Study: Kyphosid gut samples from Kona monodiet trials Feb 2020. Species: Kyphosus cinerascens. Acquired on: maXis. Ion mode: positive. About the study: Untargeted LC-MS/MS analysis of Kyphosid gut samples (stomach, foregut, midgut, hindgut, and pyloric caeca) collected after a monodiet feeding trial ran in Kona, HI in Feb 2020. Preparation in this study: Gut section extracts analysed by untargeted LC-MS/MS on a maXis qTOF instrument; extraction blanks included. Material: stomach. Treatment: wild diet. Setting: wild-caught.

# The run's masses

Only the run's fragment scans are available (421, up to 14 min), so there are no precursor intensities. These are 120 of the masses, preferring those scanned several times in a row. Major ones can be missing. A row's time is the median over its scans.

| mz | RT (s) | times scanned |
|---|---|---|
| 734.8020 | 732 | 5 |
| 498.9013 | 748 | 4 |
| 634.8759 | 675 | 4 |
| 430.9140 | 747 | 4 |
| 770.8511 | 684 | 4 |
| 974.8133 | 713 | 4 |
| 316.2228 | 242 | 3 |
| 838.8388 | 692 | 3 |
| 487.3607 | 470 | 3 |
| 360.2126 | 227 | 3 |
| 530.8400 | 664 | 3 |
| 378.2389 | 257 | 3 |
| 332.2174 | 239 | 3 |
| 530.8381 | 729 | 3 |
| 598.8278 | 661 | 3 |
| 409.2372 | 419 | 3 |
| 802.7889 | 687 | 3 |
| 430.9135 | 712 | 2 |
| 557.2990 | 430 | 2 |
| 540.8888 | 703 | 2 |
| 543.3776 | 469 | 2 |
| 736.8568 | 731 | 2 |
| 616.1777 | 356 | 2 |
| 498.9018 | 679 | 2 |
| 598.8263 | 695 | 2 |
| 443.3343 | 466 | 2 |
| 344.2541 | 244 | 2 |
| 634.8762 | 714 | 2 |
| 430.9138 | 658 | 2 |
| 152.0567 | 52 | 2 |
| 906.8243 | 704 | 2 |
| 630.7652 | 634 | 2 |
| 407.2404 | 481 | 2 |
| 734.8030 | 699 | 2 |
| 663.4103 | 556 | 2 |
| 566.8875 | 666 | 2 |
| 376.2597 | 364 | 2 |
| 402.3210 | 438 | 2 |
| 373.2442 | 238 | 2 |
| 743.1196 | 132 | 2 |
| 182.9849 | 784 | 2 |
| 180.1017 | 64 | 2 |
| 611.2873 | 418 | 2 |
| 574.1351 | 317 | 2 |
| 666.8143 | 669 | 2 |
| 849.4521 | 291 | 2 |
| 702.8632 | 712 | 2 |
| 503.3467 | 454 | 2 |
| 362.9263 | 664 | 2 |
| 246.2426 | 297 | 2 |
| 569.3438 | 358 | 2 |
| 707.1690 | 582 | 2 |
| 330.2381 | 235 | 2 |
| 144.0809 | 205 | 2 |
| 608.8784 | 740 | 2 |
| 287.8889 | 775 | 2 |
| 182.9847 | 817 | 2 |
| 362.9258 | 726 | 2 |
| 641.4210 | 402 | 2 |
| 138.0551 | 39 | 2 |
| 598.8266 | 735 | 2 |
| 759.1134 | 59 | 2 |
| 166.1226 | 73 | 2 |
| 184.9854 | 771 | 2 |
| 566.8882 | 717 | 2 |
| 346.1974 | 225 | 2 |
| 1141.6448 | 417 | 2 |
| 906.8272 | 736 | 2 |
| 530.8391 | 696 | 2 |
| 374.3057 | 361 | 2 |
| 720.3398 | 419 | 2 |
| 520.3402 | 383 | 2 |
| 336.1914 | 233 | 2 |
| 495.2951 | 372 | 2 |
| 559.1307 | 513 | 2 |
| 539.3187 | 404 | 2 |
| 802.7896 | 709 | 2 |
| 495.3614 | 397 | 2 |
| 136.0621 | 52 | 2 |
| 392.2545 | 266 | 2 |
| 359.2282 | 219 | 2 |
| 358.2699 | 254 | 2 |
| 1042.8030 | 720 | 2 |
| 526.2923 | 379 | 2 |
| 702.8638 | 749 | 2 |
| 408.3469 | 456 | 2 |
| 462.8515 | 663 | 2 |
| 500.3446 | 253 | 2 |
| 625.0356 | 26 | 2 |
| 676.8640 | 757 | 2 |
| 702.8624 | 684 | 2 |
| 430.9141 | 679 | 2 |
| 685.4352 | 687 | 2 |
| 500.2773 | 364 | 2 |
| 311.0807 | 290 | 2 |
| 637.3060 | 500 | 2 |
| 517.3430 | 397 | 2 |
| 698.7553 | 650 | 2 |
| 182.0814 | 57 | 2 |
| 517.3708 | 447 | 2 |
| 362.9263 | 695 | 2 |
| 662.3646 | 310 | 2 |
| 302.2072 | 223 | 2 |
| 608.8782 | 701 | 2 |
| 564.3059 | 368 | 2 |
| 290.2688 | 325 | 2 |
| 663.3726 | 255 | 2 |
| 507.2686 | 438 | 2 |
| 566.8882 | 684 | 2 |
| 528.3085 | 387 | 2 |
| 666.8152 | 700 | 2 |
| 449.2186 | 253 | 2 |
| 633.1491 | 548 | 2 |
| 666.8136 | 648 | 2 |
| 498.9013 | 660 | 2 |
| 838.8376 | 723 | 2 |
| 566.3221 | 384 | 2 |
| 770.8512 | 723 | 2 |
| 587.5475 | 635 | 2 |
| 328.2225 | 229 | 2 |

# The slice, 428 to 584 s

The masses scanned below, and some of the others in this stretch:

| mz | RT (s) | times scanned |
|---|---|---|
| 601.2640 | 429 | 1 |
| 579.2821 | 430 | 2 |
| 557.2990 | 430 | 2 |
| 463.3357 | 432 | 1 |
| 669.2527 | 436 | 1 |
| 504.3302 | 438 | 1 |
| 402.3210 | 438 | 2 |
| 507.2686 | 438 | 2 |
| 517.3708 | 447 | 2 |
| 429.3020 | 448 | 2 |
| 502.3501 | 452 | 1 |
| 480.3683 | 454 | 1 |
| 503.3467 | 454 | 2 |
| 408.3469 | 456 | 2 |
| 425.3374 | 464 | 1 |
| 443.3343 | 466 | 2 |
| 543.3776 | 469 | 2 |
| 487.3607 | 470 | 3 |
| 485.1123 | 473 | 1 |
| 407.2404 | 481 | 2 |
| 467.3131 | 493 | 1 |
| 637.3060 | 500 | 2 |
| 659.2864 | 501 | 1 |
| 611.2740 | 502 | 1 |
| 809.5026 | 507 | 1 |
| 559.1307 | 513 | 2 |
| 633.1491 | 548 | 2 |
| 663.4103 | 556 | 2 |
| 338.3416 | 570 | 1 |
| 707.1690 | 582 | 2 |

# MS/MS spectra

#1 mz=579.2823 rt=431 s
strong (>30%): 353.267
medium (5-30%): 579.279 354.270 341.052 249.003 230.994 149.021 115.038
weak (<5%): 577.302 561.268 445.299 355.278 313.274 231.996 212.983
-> Probably SQMG 16:0, C25H48O11S, as [M+Na]+.
Annotated peaks:
579.279 C25H48NaO11S+ (precursor)
353.267 C19H38NaO4+
115.038 C5H7O3+

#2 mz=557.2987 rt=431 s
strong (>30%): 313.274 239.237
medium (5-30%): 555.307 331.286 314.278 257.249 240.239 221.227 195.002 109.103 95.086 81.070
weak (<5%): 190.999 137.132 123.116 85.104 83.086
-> Elutes with scan 1, and the two masses fit one molecule, C25H48O11S, as [M+Na]+ there and [M+H]+ here. Tentatively the lipid SQMG 16:0 (C25H48O11S, [M+H]+).
Annotated peaks:
331.286 C19H39O4+
313.274 C19H37O3+
257.249 C16H33O2+
239.237 C16H31O+
221.227 C16H29+
95.086 C7H11+
81.070 C6H9+

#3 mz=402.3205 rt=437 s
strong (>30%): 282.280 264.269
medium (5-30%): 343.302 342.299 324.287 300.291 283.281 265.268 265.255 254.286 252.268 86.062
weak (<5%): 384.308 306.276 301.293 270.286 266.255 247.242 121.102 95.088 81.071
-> Ion formula probably C22H44NO5+. Another ion of the same compound would help confirm this.
Annotated peaks:
342.299 C20H40NO3+
300.291 C18H38NO2+
282.280 C18H36NO+
264.269 C18H34N+
252.268 C17H34N+

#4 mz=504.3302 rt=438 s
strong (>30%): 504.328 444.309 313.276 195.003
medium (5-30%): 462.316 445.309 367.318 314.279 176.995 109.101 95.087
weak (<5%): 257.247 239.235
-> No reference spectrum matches. No formula scored well. Mass differences fit C2H4O2 to 444.309. Small ions: 109.101 C8H13+.

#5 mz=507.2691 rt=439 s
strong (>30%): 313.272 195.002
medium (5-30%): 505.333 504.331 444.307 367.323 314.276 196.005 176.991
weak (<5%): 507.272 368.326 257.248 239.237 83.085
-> Probably LPG 16:0, C22H45O9P, as [M+Na]+. This scan alone may not settle the call.
Annotated peaks:
507.272 C22H45NaO9P+ (precursor)
239.237 C16H31O+
195.002 C3H9NaO6P+

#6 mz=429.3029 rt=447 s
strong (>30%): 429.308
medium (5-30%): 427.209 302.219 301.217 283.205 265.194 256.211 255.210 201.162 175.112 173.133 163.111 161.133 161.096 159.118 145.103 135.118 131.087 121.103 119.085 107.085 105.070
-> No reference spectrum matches. No formula scored well. Small ions: 173.133 C13H17+, 161.133 C12H17+, 159.118 C12H15+, 135.118 C10H15+, 119.085 C9H11+, 107.085 C8H11+, 105.070 C8H9+.

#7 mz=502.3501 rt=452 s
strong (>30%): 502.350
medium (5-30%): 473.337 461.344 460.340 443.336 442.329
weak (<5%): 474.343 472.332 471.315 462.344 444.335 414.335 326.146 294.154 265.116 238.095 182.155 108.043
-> Composition C28H49NNaO5+; not identified further. Another ion of the same compound would help confirm this.
Annotated peaks:
502.350 C28H49NNaO5+ (precursor)
460.340 C26H47NNaO4+
443.336 C26H46NNaO3+•
442.329 C26H45NNaO3+
182.155 C11H20NO+

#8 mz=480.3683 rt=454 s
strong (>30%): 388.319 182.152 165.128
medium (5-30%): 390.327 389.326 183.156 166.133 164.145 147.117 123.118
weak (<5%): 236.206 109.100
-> Composition C28H50NO5+; not identified further.
Annotated peaks:
389.326 C22H45O5+
165.128 C11H17O+
147.117 C11H15+
123.118 C9H15+

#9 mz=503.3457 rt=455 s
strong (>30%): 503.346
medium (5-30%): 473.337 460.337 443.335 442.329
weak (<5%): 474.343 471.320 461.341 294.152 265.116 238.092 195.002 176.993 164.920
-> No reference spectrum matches. No formula scored well. Mass differences fit CH2O to 473.337, CH4O to 471.320.

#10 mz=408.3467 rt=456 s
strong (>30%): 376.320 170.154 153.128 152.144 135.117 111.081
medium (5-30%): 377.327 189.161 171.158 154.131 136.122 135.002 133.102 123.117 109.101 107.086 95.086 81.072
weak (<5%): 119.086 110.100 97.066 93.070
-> Likely formula C25H45NO3 ([M+H]+, ion C25H46NO3+).
Annotated peaks:
376.320 C24H42NO2+
170.154 C10H20NO+
153.128 C10H17O+
152.144 C10H18N+
135.117 C10H15+
133.102 C10H13+
123.117 C9H15+
119.086 C9H11+
111.081 C7H11O+
109.101 C8H13+
107.086 C8H11+
95.086 C7H11+
93.070 C7H9+

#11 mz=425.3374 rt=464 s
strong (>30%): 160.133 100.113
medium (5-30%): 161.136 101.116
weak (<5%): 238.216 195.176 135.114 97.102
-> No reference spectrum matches. Ranked ion formulas (unconfirmed): C24H45N2O4+ 0.75. If right, neutral C24H44N2O4, [M+H]+. If C24H45N2O4+: fragments: 160.133 C8H18NO2+, 100.113 C6H14N+.

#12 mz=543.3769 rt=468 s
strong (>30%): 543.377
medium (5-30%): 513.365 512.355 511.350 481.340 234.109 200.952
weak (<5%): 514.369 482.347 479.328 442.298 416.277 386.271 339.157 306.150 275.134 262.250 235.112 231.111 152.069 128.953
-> Likely formula C30H52N2O5 ([M+Na]+, ion C30H52N2NaO5+).
Annotated peaks:
543.377 C30H52N2NaO5+ (precursor)
513.365 C29H50N2NaO4+
511.350 C29H48N2NaO4+
482.347 C28H47N2NaO3+•
481.340 C28H46N2NaO3+
442.298 C27H40NO4+
416.277 C23H39NNaO4+
386.271 C24H36NO3+
262.250 C16H33NNa+
231.111 C11H16N2NaO2+

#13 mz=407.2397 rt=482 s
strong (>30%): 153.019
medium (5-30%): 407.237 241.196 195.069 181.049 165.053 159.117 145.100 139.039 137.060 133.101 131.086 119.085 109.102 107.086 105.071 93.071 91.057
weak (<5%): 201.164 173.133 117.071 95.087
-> Ion formula probably C21H36NaO6+. This scan alone may not settle the call.
Annotated peaks:
407.237 C21H36NaO6+ (precursor)
241.196 C18H25+
201.164 C15H21+
173.133 C13H17+
165.053 C7H10NaO3+
159.117 C12H15+
153.019 C7H5O4+
145.100 C11H13+
139.039 C7H7O3+
137.060 C8H9O2+
133.101 C10H13+
131.086 C10H11+
119.085 C9H11+
109.102 C8H13+
107.086 C8H11+
105.071 C8H9+
93.071 C7H9+

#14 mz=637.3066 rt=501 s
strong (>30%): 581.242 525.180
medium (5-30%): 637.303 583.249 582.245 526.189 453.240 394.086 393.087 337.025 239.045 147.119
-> Ion formula probably C33H51O8P2+.
Chance of each structure for C33H50O8P2 [M+H]+:
CC(C)(C)c1ccc(OP2(=O)OCC3(CO2)COP(=O)(Oc2ccc(C(C)(C)C)cc2C(C)(C)C)OC3)c(C(C)(C)C)c1 0.47
something else 0.53
Annotated peaks:
637.303 C33H51O8P2+ (precursor)
581.242 C29H43O8P2+
526.189 C25H36O8P2+•
525.180 C25H35O8P2+
393.087 C15H23O8P2+
239.045 C4H17O7P2+

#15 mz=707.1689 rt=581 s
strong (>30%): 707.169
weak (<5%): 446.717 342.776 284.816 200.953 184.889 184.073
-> Likely siloxane background ion. This scan alone may not settle the call.

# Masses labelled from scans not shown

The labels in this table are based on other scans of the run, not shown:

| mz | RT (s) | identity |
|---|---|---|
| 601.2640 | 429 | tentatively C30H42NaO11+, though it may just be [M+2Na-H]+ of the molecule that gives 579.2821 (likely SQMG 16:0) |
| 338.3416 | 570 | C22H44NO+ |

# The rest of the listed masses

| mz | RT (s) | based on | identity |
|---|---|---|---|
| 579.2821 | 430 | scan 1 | likely SQMG 16:0, C25H48O11S [M+Na]+ |
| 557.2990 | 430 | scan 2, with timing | probably [M+H]+ of the molecule that gives 579.2821 (likely SQMG 16:0) |
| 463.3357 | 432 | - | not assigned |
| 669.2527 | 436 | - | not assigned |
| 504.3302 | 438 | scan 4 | not assigned |
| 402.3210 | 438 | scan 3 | tentatively C22H44NO5+ |
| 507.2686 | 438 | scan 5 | likely LPG 16:0, C22H45O9P [M+Na]+ |
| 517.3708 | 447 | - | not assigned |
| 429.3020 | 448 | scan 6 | not assigned |
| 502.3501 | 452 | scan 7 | probably C28H49NNaO5+ |
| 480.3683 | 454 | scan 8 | C28H50NO5+ |
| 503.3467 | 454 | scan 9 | not assigned |
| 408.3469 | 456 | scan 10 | probably C25H45NO3 [M+H]+ |
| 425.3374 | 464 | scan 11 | not assigned |
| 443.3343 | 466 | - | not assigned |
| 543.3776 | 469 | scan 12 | probably C30H52N2O5 [M+Na]+ |
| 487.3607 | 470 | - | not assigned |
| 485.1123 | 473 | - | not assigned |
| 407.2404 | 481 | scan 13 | tentatively C21H36NaO6+ |
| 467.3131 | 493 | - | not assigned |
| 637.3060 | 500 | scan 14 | tentatively C33H51O8P2+ |
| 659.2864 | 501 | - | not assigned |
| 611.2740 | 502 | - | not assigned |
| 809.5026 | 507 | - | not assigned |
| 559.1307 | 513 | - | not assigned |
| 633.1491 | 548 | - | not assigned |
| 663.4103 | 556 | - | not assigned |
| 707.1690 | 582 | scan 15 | probably a siloxane background ion |

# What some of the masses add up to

- At 430 s, 2 masses probably come from one molecule, likely SQMG 16:0 (C25H48O11S): 579.2821 [M+Na]+ and 557.2990 [M+H]+.